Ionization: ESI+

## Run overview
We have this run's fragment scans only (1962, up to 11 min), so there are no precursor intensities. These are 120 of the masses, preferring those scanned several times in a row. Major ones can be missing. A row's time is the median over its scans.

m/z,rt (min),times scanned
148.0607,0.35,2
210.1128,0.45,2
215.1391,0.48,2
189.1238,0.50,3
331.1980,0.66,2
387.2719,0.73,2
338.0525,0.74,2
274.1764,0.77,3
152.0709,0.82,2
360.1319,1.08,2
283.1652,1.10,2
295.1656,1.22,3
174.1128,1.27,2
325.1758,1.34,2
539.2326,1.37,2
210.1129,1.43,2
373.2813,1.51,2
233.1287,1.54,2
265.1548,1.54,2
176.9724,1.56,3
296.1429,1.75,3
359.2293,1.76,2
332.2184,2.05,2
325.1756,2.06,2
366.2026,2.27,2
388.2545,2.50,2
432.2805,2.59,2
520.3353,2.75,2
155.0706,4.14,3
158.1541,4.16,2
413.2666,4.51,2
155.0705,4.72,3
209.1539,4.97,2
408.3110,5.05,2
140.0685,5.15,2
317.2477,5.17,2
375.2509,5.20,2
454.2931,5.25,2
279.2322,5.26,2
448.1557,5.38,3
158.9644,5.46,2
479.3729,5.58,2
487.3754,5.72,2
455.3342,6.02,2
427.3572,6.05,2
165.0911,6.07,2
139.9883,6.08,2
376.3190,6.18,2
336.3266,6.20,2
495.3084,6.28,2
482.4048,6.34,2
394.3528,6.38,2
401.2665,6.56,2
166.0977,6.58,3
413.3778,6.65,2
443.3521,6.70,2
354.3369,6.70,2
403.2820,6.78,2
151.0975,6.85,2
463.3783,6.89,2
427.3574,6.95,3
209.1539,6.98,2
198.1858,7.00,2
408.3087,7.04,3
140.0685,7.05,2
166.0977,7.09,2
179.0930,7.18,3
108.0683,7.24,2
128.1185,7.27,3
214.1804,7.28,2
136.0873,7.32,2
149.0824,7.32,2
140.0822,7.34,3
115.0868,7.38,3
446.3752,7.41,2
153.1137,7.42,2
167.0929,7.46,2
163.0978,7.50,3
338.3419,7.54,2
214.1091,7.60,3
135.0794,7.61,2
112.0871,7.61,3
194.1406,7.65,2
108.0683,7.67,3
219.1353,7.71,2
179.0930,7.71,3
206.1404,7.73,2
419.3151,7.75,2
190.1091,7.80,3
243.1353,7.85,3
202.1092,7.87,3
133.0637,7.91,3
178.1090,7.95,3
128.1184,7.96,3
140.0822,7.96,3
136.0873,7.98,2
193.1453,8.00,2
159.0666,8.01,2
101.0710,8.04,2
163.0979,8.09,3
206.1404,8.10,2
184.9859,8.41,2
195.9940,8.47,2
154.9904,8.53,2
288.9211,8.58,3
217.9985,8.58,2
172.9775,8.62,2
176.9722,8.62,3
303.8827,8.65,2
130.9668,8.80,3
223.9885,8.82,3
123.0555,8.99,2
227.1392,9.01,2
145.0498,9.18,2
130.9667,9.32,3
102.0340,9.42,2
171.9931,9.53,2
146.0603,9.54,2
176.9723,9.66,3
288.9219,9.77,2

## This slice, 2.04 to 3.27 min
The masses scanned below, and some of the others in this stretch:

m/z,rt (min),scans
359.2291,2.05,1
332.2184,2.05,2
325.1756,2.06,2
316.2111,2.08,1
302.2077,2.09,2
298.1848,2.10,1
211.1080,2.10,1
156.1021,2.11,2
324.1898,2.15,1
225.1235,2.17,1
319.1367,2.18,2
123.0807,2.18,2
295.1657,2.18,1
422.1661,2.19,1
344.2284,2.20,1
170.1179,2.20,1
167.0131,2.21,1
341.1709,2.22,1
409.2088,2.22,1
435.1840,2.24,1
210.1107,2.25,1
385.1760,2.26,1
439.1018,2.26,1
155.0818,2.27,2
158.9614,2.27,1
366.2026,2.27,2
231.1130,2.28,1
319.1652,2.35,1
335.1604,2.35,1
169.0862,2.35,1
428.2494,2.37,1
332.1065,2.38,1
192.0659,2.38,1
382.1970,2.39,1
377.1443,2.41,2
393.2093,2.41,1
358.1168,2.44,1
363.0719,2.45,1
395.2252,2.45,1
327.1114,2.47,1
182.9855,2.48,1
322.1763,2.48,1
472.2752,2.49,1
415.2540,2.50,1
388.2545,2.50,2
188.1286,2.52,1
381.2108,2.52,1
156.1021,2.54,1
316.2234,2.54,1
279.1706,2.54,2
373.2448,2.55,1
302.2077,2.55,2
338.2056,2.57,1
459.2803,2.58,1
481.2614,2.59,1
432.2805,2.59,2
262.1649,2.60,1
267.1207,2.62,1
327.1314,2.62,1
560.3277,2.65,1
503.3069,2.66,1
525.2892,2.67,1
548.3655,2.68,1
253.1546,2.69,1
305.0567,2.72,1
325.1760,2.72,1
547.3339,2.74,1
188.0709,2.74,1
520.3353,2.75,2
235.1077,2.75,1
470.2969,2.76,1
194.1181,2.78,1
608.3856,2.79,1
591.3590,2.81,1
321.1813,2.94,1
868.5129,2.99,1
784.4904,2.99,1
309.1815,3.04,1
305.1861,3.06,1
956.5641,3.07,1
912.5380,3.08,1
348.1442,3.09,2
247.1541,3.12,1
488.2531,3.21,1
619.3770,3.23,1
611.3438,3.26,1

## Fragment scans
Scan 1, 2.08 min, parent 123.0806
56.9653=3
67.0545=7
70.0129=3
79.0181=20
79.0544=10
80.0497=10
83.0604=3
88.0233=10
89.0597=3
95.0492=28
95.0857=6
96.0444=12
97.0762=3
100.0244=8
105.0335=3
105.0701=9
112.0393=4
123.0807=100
C8H11O+; most likely C8H10O as [M+H]+. No structure assigned. Confidence 0.83.
Ranked candidates for C8H10O [M+H]+: 12% 1-Phenylethanol, CC(O)c1ccccc1; 5% 2-Phenylethanol, OCCc1ccccc1; 5% 2-Methylbenzyl alcohol, Cc1ccccc1CO; 78% something else
Annotated peaks: 123.0807: C8H11O+ precursor; 105.0701: C8H9+ loss of H2O; 95.0857: C7H11+ loss of CO; 95.0492: C6H7O+ loss of C2H4; 79.0544: C6H7+ loss of C2H4O; 79.0181: C5H3O+ loss of C3H8; 67.0545: C5H7+ loss of C3H4O

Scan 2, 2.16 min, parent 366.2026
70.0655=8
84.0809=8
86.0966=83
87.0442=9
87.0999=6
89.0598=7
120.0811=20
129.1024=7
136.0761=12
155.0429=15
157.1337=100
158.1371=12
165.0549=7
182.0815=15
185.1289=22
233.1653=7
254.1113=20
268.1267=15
C18H28N3O5+; most likely C18H27N3O5 as [M+H]+. No structure assigned. Confidence 0.96. Likely class: Polypeptides.
Ranked candidates for C18H27N3O5 [M+H]+: 17% Ile-Ala-Tyr, CCC(C)C(N)C(=O)NC(C)C(=O)NC(Cc1ccc(O)cc1)C(=O)O; 10% Ala-Ile-Tyr, CCC(C)C(NC(=O)C(C)N)C(=O)NC(Cc1ccc(O)cc1)C(=O)O; 6% Leu-Ala-Tyr, CC(C)CC(N)C(=O)NC(C)C(=O)NC(Cc1ccc(O)cc1)C(=O)O; 67% something else
Annotated peaks: 233.1653: C14H21N2O+; 185.1289: C9H17N2O2+; 182.0815: C9H12NO3+; 165.0549: C9H9O3+; 157.1337: C8H17N2O+; 136.0761: C8H10NO+; 129.1024: C6H13N2O+; 120.0811: C8H10N+; 87.0442: C4H7O2+; 86.0966: C5H12N+; 84.0809: C5H10N+; 70.0655: C4H8N+

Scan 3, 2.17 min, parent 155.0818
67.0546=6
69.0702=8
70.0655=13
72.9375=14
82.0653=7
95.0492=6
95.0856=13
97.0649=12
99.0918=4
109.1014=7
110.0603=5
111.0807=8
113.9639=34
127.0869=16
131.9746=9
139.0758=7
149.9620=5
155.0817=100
C7H11N2O2+; most likely C7H10N2O2 as [M+H]+. No structure assigned.

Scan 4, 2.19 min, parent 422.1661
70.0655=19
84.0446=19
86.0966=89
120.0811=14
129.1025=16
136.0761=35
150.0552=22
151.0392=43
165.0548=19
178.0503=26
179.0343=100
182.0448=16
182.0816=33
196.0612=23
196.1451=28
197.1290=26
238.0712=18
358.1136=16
Ion formula probably C17H28NO11+. Confidence 0.70.
Annotated peaks: 358.1136: C15H20NO9+; 196.0612: C9H10NO4+; 182.0816: C9H12NO3+; 182.0448: C8H8NO4+; 179.0343: C9H7O4+; 178.0503: C9H8NO3+; 165.0548: C9H9O3+; 151.0392: C8H7O3+; 150.0552: C8H8NO2+; 136.0761: C8H10NO+; 120.0811: C8H10N+; 86.0966: C5H12N+; 84.0446: C4H6NO+; 70.0655: C4H8N+

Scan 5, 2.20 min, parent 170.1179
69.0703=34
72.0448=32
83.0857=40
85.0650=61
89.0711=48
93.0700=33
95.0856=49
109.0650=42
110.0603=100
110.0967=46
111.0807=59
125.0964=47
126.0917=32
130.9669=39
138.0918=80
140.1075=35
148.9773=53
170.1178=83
C9H16NO2+; most likely C9H15NO2 as [M+H]+. No structure assigned. Confidence 0.80.
Annotated peaks: 170.1178: C9H16NO2+ precursor; 140.1075: C8H14NO+ loss of CH2O; 138.0918: C8H12NO+ loss of CH4O; 126.0917: C7H12NO+ loss of C2H4O; 125.0964: C8H13O+ loss of CH3NO; 111.0807: C7H11O+ loss of C2H5NO; 110.0967: C7H12N+ loss of C2H4O2; 110.0603: C6H8NO+ loss of C3H8O; 109.0650: C7H9O+ loss of C2H7NO; 95.0856: C7H11+ loss of C2H5NO2; 93.0700: C7H9+ loss of C2H7NO2; 85.0650: C5H9O+ loss of C4H7NO; 83.0857: C6H11+ loss of C3H5NO2; 72.0448: C3H6NO+ loss of C6H10O; 69.0703: C5H9+

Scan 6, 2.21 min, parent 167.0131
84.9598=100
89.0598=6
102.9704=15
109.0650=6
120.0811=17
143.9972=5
Likely calcium adduct ion: CaC5H7N2O2+. Confidence 0.54.

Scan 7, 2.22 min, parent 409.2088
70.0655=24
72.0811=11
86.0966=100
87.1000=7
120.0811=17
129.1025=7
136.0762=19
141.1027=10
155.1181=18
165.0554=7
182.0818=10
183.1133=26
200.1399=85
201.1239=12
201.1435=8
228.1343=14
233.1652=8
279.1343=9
[M+H]+ of C19H28N4O6; a weak lead is Asn-Ile-Tyr, CCC(C)C(NC(=O)C(N)CC(N)=O)C(=O)NC(Cc1ccc(O)cc1)C(=O)O or something close to it. Confidence 0.52. Likely class: Polypeptides.
Ranked candidates for C19H28N4O6 [M+H]+: 18% Asn-Ile-Tyr, CCC(C)C(NC(=O)C(N)CC(N)=O)C(=O)NC(Cc1ccc(O)cc1)C(=O)O; 4% Asn-Leu-Tyr, CC(C)CC(NC(=O)C(N)CC(N)=O)C(=O)NC(Cc1ccc(O)cc1)C(=O)O; 4% Ile-Asn-Tyr, CCC(C)C(N)C(=O)NC(CC(N)=O)C(=O)NC(Cc1ccc(O)cc1)C(=O)O; 74% something else
Annotated peaks: 279.1343: C14H19N2O4+; 233.1652: C14H21N2O+; 228.1343: C10H18N3O3+; 201.1239: C9H17N2O3+; 200.1399: C9H18N3O2+; 183.1133: C9H15N2O2+; 182.0818: C9H12NO3+; 165.0554: C9H9O3+; 155.1181: C8H15N2O+; 141.1027: C7H13N2O+; 136.0762: C8H10NO+; 129.1025: C6H13N2O+; 120.0811: C8H10N+; 86.0966: C5H12N+; 72.0811: C4H10N+; 70.0655: C4H8N+

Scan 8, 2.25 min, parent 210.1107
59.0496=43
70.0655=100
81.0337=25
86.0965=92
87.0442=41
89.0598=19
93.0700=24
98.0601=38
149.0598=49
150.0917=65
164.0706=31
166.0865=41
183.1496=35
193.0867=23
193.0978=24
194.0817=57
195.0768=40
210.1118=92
Low-mass fragments fit 98.0601 C5H8NO+, 93.0700 C7H9+, 89.0598 C4H9O2+, 87.0442 C4H7O2+, 86.0965 C5H12N+, 81.0337 C5H5O+, 70.0655 C4H8N+, 59.0496 C3H7O+. Often a marker: 89.0598 (polyethylene glycol unit), 86.0965 (leucine or isoleucine immonium), 70.0655 (proline immonium); isomers are possible.

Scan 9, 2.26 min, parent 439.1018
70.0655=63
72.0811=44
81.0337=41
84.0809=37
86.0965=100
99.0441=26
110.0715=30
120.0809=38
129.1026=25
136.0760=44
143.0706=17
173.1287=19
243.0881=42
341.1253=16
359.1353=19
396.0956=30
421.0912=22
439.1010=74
C17H20N4O8P+; most likely C17H19N4O8P as [M+H]+. No structure assigned. Confidence 0.86. Likely class: Pteridines and derivatives. A better scan would help confirm this.
Ranked candidates for C17H19N4O8P [M+H]+: 11% Cc1cc2nc3c(O)nc(=O)nc-3n(CC(O)C(O)C3COP(=O)(O)O3)c2cc1C; 89% something else
Annotated peaks: 439.1010: C17H20N4O8P+ precursor; 421.0912: C17H18N4O7P+ loss of H2O; 396.0956: C16H19N3O7P+ loss of HNCO; 359.1353: C17H19N4O5+ loss of HPO3; 341.1253: C17H17N4O4+ loss of H3PO4; 243.0881: C12H11N4O2+; 143.0706: C7H11O3+; 136.0760: C8H10NO+; 129.1026: C6H13N2O+; 120.0809: C8H10N+; 110.0715: C5H8N3+; 99.0441: C5H7O2+; 86.0965: C5H12N+; 84.0809: C5H10N+; 81.0337: C5H5O+; 72.0811: C4H10N+; 70.0655: C4H8N+

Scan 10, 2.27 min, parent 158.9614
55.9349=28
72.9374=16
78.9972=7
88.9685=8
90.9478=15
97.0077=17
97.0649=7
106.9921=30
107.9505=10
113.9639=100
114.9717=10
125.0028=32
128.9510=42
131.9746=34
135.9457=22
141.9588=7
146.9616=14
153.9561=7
Likely salt cluster ion. Confidence 0.80.

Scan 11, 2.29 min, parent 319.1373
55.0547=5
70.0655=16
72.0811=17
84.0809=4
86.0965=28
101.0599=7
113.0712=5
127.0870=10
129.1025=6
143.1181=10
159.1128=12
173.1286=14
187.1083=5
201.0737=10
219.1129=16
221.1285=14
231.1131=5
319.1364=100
Low-mass fragments fit 173.1286 C8H17N2O2+, 159.1128 C7H15N2O2+, 143.1181 C7H15N2O+, 129.1025 C6H13N2O+, 127.0870 C6H11N2O+, 113.0712 C5H9N2O+, 101.0599 C5H9O2+, 86.0965 C5H12N+, 84.0809 C5H10N+, 72.0811 C4H10N+, 70.0655 C4H8N+, 55.0547 C4H7+. Often a marker: 86.0965 (leucine or isoleucine immonium), 84.0809 (lysine or pipecolate immonium), 70.0655 (proline immonium); isomers are possible.

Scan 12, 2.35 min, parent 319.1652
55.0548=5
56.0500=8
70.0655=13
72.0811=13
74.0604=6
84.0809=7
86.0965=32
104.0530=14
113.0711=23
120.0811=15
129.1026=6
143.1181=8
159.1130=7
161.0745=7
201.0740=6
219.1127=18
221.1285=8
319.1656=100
Ion formula probably C17H23N2O4+. A better scan would help confirm this. Confidence 0.71.
Annotated peaks: 319.1656: C17H23N2O4+ precursor; 221.1285: C12H17N2O2+ loss of C5H6O2; 219.1127: C12H15N2O2+; 159.1130: C7H15N2O2+; 143.1181: C7H15N2O+; 129.1026: C6H13N2O+; 120.0811: C8H10N+; 113.0711: C5H9N2O+; 86.0965: C5H12N+; 84.0809: C5H10N+; 74.0604: C3H8NO+; 72.0811: C4H10N+; 70.0655: C4H8N+; 56.0500: C3H6N+; 55.0548: C4H7+

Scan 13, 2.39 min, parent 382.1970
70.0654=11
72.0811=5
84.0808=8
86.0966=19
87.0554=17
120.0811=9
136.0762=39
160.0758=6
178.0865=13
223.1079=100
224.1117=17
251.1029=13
[M+H]+ of C18H27N3O6; a weak lead is Ser-Tyr-Ile, CCC(C)C(NC(=O)C(Cc1ccc(O)cc1)NC(=O)C(N)CO)C(=O)O or something close to it. Confidence 0.52. Likely class: Polypeptides.
Ranked candidates for C18H27N3O6 [M+H]+: 18% Ser-Tyr-Ile, CCC(C)C(NC(=O)C(Cc1ccc(O)cc1)NC(=O)C(N)CO)C(=O)O; 13% Ser-Tyr-Leu, CC(C)CC(NC(=O)C(Cc1ccc(O)cc1)NC(=O)C(N)CO)C(=O)O; 69% something else
Annotated peaks: 251.1029: C12H15N2O4+; 223.1079: C11H15N2O3+; 178.0865: C10H12NO2+; 160.0758: C10H10NO+; 136.0762: C8H10NO+; 120.0811: C8H10N+; 87.0554: C3H7N2O+; 86.0966: C5H12N+; 84.0808: C5H10N+; 72.0811: C4H10N+; 70.0654: C4H8N+

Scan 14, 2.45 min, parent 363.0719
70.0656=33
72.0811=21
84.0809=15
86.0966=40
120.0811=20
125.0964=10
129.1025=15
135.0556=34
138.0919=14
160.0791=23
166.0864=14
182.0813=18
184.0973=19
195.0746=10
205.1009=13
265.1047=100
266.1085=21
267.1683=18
Low-mass fragments fit 138.0919 C8H12NO+, 129.1025 C6H13N2O+, 125.0964 C8H13O+, 120.0811 C8H10N+, 86.0966 C5H12N+, 84.0809 C5H10N+, 72.0811 C4H10N+, 70.0656 C4H8N+. Often a marker: 120.0811 (phenylalanine immonium), 86.0966 (leucine or isoleucine immonium), 84.0809 (lysine or pipecolate immonium); isomers are possible.

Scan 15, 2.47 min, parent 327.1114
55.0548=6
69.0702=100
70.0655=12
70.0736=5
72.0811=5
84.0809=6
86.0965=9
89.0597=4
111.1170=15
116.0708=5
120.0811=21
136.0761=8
Low-mass fragments fit 136.0761 C8H10NO+, 120.0811 C8H10N+, 116.0708 C5H10NO2+, 111.1170 C8H15+, 86.0965 C5H12N+, 84.0809 C5H10N+, 70.0655 C4H8N+, 69.0702 C5H9+, 55.0548 C4H7+. Often a marker: 120.0811 (phenylalanine immonium); isomers are possible.

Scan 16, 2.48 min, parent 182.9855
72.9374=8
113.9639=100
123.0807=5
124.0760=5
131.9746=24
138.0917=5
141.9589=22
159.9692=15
Likely inorganic or metal-containing ion. Confidence 0.80.

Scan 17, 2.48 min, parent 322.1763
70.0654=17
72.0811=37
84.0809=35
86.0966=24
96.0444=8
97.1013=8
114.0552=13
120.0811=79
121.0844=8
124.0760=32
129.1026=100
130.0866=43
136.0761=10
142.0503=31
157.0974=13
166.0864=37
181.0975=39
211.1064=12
C16H24N3O4+; most likely C16H23N3O4 as [M+H]+. No structure assigned. Confidence 0.83.
Annotated peaks: 181.0975: C9H13N2O2+; 166.0864: C9H12NO2+; 157.0974: C7H13N2O2+; 142.0503: C6H8NO3+; 136.0761: C8H10NO+; 130.0866: C6H12NO2+; 129.1026: C6H13N2O+; 124.0760: C7H10NO+; 120.0811: C8H10N+; 114.0552: C5H8NO2+; 97.1013: C7H13+; 96.0444: C5H6NO+; 86.0966: C5H12N+; 84.0809: C5H10N+; 72.0811: C4H10N+; 70.0654: C4H8N+

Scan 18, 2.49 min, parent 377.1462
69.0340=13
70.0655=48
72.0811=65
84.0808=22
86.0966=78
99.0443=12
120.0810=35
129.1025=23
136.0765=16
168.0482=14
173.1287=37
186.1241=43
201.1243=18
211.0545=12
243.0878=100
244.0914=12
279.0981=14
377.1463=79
Tentatively Riboflavin, Cc1cc2nc3c(=O)[nH]c(=O)nc-3n(CC(O)C(O)C(O)CO)c2cc1C (C17H20N4O6, [M+H]+). Confidence 0.68. Likely class: Pteridines and derivatives.
Ranked candidates for C17H20N4O6 [M+H]+: 68% Riboflavin, Cc1cc2nc3c(=O)[nH]c(=O)nc-3n(CC(O)C(O)C(O)CO)c2cc1C; 6% Cc1cccc2c1nc1c(=O)n(C)c(=O)nc-1n2CC(O)C(O)C(O)CO; 6% Cc1cc2nc3[nH]c(=O)n(CC(O)C(O)C(O)CO)c(=O)c3nc2cc1C; 6% Cc1cc2nc(-c3nnco3)c(=O)n(CC(O)C(O)C(O)CO)c2cc1C; 14% something else
Annotated peaks: 377.1463: C17H21N4O6+ precursor; 279.0981: C13H15N2O5+ loss of C4H6N2O; 243.0878: C12H11N4O2+; 201.1243: C9H17N2O3+; 186.1241: C8H16N3O2+; 136.0765: C8H10NO+; 129.1025: C6H13N2O+; 120.0810: C8H10N+; 99.0443: C5H7O2+; 86.0966: C5H12N+; 84.0808: C5H10N+; 72.0811: C4H10N+; 70.0655: C4H8N+; 69.0340: C4H5O+

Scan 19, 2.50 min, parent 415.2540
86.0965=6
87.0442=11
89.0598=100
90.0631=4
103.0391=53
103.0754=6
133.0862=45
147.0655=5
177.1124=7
Likely Nonaethylene glycol, OCCOCCOCCOCCOCCOCCOCCOCCOCCO (C18H38O10, [M+H]+). Confidence 0.81.
Ranked candidates for C18H38O10 [M+H]+: 81% Nonaethylene glycol, OCCOCCOCCOCCOCCOCCOCCOCCOCCO; 19% something else
Annotated peaks: 177.1124: C8H17O4+ from *CCOCCOCCOCCO; 147.0655: C6H11O4+; 133.0862: C6H13O3+ from *CCOCCOCCO; 103.0754: C5H11O2+; 103.0391: C4H7O3+; 89.0598: C4H9O2+ from *CCOCCO; 87.0442: C4H7O2+

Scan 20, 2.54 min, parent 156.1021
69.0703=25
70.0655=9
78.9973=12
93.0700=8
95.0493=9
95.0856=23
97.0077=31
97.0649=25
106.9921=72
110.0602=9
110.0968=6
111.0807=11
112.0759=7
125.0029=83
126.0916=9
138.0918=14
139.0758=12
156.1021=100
C8H14NO2+; most likely C8H13NO2 as [M+H]+. No structure assigned.

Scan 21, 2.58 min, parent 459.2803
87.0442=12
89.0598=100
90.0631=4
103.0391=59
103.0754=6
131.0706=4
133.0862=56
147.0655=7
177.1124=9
Likely decaethylene glycol, OCCOCCOCCOCCOCCOCCOCCOCCOCCOCCO (C20H42O11, [M+H]+). Confidence 0.79. Likely class: Organooxygen compounds.
Ranked candidates for C20H42O11 [M+H]+: 79% decaethylene glycol, OCCOCCOCCOCCOCCOCCOCCOCCOCCOCCO; 21% something else
Annotated peaks: 177.1124: C8H17O4+ from *CCOCCOCCOCCO; 147.0655: C6H11O4+; 133.0862: C6H13O3+ from *CCOCCOCCO; 131.0706: C6H11O3+; 103.0754: C5H11O2+; 103.0391: C4H7O3+; 89.0598: C4H9O2+ from *CCOCCO; 87.0442: C4H7O2+

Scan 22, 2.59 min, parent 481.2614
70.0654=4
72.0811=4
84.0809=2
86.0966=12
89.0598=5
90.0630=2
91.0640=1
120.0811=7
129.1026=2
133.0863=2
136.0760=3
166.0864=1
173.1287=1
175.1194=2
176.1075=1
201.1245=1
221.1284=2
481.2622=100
Elutes with scan 21, and the two masses fit one molecule, C20H42O11, as [M+H]+ there and [M+Na]+ here. Going by this scan only: Low-mass fragments fit 173.1287 C8H17N2O2+, 136.0760 C8H10NO+, 133.0863 C6H13O3+, 129.1026 C6H13N2O+, 120.0811 C8H10N+, 89.0598 C4H9O2+, 86.0966 C5H12N+, 84.0809 C5H10N+, 72.0811 C4H10N+, 70.0654 C4H8N+. Often a marker: 136.0760 (tyrosine immonium), 133.0863 (polyethylene glycol unit), 120.0811 (phenylalanine immonium); isomers are possible.

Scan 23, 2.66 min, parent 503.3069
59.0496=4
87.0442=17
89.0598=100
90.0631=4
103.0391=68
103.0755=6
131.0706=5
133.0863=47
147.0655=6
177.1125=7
Formula C22H46O12, ion [M+H]+. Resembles undecaethylene glycol (OCCOCCOCCOCCOCCOCCOCCOCCOCCOCCOCCO) but not peak for peak; possibly an isomer. (Organic oxygen compounds / Organooxygen compounds).
Annotated peaks: 177.1125: C8H17O4+; 133.0863: C6H13O3+; 131.0706: C6H11O3+; 89.0598: C4H9O2+; 87.0442: C4H7O2+

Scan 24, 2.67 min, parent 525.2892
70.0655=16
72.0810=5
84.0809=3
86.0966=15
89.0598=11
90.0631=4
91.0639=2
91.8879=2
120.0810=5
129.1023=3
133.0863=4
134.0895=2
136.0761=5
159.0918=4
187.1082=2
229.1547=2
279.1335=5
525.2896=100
Elutes with scan 23, and the two masses fit one molecule, C22H46O12, as [M+H]+ there and [M+Na]+ here. Without that clue: Low-mass fragments fit 159.0918 C10H11N2+, 136.0761 C8H10NO+, 133.0863 C6H13O3+, 129.1023 C6H13N2O+, 120.0810 C8H10N+, 89.0598 C4H9O2+, 86.0966 C5H12N+, 84.0809 C5H10N+, 72.0810 C4H10N+, 70.0655 C4H8N+. Often a marker: 159.0918 (tryptophan immonium), 136.0761 (tyrosine immonium), 133.0863 (polyethylene glycol unit); isomers are possible.

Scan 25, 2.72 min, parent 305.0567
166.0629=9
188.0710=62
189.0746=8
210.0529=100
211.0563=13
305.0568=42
Ranked ion formulas (unconfirmed): C12H14N2NaO4S+, score 0.10.

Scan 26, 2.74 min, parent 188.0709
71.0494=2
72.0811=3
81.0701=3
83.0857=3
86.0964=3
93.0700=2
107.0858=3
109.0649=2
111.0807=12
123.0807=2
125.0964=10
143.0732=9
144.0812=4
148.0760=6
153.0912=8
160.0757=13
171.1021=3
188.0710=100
Ion formula probably C11H10NO2+.

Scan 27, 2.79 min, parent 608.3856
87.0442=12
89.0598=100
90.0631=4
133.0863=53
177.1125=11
Tentative: HO-PEG13-OH (C26H54O14, [M+NH4]+), OCCOCCOCCOCCOCCOCCOCCOCCOCCOCCOCCOCCOCCO, or a close isomer.
Annotated peaks: 177.1125: C8H17O4+; 133.0863: C6H13O3+; 89.0598: C4H9O2+; 87.0442: C4H7O2+

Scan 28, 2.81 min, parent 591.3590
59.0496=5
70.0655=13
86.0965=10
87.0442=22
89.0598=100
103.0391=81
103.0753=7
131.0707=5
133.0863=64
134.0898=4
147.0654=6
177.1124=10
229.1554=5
Appears at about the same time as scan 27, and together they fit one molecule, C26H54O14, as [M+NH4]+ there and [M+H]+ here. Going by this scan only: Low-mass fragments fit 147.0654 C6H11O4+, 133.0863 C6H13O3+, 131.0707 C6H11O3+, 103.0753 C5H11O2+, 103.0391 C4H7O3+, 89.0598 C4H9O2+, 87.0442 C4H7O2+, 86.0965 C5H12N+, 70.0655 C4H8N+. Often a marker: 133.0863 (polyethylene glycol unit), 89.0598 (polyethylene glycol unit); isomers are possible.

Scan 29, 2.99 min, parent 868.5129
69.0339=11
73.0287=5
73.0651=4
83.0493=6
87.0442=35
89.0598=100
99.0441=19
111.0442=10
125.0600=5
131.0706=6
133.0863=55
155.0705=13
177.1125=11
Low-mass fragments fit 155.0705 C8H11O3+, 133.0863 C6H13O3+, 131.0706 C6H11O3+, 111.0442 C6H7O2+, 99.0441 C5H7O2+, 89.0598 C4H9O2+, 87.0442 C4H7O2+, 83.0493 C5H7O+, 73.0287 C3H5O2+, 69.0339 C4H5O+. Often a marker: 133.0863 (polyethylene glycol unit), 89.0598 (polyethylene glycol unit); isomers are possible.

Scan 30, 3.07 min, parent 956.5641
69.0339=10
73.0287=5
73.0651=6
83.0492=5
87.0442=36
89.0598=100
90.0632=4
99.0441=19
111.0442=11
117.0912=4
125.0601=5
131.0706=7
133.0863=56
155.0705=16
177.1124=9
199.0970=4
Ion formula probably C42H86NO22+. Confidence 0.56.
Ranked candidates for C42H82O22 [M+NH4]+: 11% OCCOCCOCCOCCOCCOCCOCCOCCOCCOC1COC2C(OCCOCCOCCOCCOCCOCCOCCOCCOCCO)COC12 (in silico); 89% something else
Annotated peaks: 199.0970: C10H15O4+; 177.1124: C8H17O4+; 155.0705: C8H11O3+; 133.0863: C6H13O3+; 131.0706: C6H11O3+; 125.0601: C7H9O2+; 117.0912: C6H13O2+; 111.0442: C6H7O2+; 99.0441: C5H7O2+; 89.0598: C4H9O2+; 87.0442: C4H7O2+; 83.0492: C5H7O+; 73.0651: C4H9O+; 73.0287: C3H5O2+; 69.0339: C4H5O+

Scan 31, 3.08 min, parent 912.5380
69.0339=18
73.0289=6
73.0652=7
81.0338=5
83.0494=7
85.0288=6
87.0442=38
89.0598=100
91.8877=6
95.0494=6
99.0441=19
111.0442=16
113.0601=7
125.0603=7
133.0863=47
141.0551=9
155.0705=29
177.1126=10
Low-mass fragments fit 155.0705 C8H11O3+, 141.0551 C7H9O3+, 133.0863 C6H13O3+, 125.0603 C7H9O2+, 113.0601 C6H9O2+, 111.0442 C6H7O2+, 99.0441 C5H7O2+, 95.0494 C6H7O+, 89.0598 C4H9O2+, 87.0442 C4H7O2+, 85.0288 C4H5O2+, 83.0494 C5H7O+, 81.0338 C5H5O+, 73.0652 C4H9O+, 73.0289 C3H5O2+, 69.0339 C4H5O+. Often a marker: 133.0863 (polyethylene glycol unit), 89.0598 (polyethylene glycol unit); isomers are possible.

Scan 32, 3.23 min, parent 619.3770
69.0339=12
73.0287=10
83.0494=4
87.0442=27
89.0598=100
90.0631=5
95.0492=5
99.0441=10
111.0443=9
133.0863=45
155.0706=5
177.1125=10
Low-mass fragments fit 133.0863 C6H13O3+, 111.0443 C6H7O2+, 99.0441 C5H7O2+, 89.0598 C4H9O2+, 87.0442 C4H7O2+, 73.0287 C3H5O2+, 69.0339 C4H5O+. Often a marker: 133.0863 (polyethylene glycol unit), 89.0598 (polyethylene glycol unit); isomers are possible.

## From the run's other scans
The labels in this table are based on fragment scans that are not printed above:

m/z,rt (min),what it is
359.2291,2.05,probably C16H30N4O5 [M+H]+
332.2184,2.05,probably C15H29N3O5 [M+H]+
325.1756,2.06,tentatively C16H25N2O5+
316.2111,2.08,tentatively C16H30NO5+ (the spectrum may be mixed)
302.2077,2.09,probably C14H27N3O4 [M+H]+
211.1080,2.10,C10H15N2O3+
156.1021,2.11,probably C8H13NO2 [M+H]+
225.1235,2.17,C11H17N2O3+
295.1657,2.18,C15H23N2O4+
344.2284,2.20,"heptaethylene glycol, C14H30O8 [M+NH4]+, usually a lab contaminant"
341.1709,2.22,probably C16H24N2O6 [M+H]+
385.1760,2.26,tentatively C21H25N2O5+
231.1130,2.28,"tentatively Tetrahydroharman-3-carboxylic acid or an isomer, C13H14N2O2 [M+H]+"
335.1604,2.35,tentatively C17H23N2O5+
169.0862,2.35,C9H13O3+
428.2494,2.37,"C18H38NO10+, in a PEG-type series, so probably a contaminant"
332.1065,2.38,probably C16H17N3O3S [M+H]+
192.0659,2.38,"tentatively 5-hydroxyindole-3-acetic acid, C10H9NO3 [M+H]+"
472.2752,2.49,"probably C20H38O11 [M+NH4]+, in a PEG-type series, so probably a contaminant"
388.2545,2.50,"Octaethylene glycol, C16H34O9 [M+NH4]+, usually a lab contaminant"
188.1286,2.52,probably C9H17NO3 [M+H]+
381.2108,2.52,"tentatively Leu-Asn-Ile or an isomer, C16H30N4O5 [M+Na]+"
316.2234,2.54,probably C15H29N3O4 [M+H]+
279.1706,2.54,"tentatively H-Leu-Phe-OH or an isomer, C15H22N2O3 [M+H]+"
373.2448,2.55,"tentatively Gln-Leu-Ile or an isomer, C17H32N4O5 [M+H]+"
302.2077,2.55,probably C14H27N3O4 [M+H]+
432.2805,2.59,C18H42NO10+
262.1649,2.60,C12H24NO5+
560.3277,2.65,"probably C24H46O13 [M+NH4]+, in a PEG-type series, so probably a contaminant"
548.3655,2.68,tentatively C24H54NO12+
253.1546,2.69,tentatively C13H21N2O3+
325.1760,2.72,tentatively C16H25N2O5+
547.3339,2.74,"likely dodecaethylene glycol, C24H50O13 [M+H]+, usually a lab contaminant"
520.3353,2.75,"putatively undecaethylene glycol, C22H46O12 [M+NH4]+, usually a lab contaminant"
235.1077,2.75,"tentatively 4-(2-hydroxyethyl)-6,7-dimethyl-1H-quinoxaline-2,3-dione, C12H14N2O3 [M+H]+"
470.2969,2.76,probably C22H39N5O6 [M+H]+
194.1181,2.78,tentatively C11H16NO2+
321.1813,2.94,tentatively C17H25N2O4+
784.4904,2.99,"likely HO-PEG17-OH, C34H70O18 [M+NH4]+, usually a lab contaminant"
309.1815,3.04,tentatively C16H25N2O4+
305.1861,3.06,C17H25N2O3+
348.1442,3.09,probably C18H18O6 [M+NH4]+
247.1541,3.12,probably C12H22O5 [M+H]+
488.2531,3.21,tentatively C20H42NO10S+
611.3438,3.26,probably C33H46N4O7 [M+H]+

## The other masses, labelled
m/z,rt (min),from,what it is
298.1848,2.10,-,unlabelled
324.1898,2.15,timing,probably [M+Na]+ of the molecule that gives 302.2077 (C14H27N3O4)
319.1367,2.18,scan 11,unlabelled
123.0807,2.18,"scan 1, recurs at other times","probably C8H10O [M+H]+ (perhaps background, or a peak's tail)"
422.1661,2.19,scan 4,tentatively C17H28NO11+
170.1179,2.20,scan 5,probably C9H15NO2 [M+H]+
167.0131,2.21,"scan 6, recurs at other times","probably a calcium adduct ion (perhaps background, or a peak's tail)"
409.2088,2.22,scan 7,"tentatively Asn-Ile-Tyr or an isomer, C19H28N4O6 [M+H]+"
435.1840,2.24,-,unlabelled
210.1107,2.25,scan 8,unlabelled
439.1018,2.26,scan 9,probably C17H19N4O8P [M+H]+
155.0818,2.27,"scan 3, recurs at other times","probably C7H10N2O2 [M+H]+ (perhaps background, or a peak's tail)"
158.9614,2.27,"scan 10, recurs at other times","probably a salt cluster ion (perhaps background, or a peak's tail)"
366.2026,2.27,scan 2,probably C18H27N3O5 [M+H]+
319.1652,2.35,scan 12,tentatively C17H23N2O4+
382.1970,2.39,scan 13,"tentatively Ser-Tyr-Ile or an isomer, C18H27N3O6 [M+H]+"
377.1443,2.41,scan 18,"tentatively Riboflavin, C17H20N4O6 [M+H]+"
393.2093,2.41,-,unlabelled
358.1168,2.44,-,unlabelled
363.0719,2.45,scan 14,unlabelled
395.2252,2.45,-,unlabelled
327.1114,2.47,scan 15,unlabelled
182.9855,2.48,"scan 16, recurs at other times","probably an inorganic or metal-containing ion (perhaps background, or a peak's tail)"
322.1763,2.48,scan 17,probably C16H23N3O4 [M+H]+
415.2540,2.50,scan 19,"likely Nonaethylene glycol, C18H38O10 [M+H]+, usually a lab contaminant"
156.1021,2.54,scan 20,probably C8H13NO2 [M+H]+
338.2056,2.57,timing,probably [M+Na]+ of the molecule that gives 316.2234 (C15H29N3O4)
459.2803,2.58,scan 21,"likely decaethylene glycol, C20H42O11 [M+H]+, usually a lab contaminant"
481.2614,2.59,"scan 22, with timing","probably [M+Na]+ of the molecule that gives 459.2803 (likely decaethylene glycol), usually a lab contaminant"
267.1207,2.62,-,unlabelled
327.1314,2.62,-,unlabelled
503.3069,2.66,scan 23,"tentatively undecaethylene glycol or an isomer, C22H46O12 [M+H]+, usually a lab contaminant"
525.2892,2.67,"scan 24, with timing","probably [M+Na]+ of the molecule that gives 503.3069 (tentatively undecaethylene glycol or an isomer), usually a lab contaminant"
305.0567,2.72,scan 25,unlabelled
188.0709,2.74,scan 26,tentatively C11H10NO2+
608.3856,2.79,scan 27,"tentatively HO-PEG13-OH or an isomer, C26H54O14 [M+NH4]+, usually a lab contaminant"
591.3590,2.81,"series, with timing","probably [M+H]+ of the molecule that gives 608.3856 (tentatively HO-PEG13-OH or an isomer), usually a lab contaminant"
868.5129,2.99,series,"likely a PEG-type polymer or detergent, one of a series with steps of C2H4O"
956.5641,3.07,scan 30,"tentatively C42H86NO22+, in a PEG-type series, so probably a contaminant"
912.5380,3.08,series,"likely a PEG-type polymer or detergent, one of a series with steps of C2H4O"
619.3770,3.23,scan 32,unlabelled

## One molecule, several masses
- At 2.09 min, 2 masses probably come from one molecule, C14H27N3O4: 302.2077 [M+H]+ and 324.1898 [M+Na]+.
- At 2.54 min, 2 masses probably come from one molecule, C15H29N3O4: 316.2234 [M+H]+ and 338.2056 [M+Na]+.
- At 2.58 min, 2 masses probably come from one molecule, likely decaethylene glycol (C20H42O11), usually a lab contaminant: 459.2803 [M+H]+ and 481.2614 [M+Na]+.
- At 2.66 min, 2 masses probably come from one molecule, tentatively undecaethylene glycol or an isomer (C22H46O12), usually a lab contaminant: 503.3069 [M+H]+ and 525.2892 [M+Na]+.
- At 2.79 min, 2 masses probably come from one molecule, tentatively HO-PEG13-OH or an isomer (C26H54O14), usually a lab contaminant: 608.3856 [M+NH4]+ and 591.3590 [M+H]+.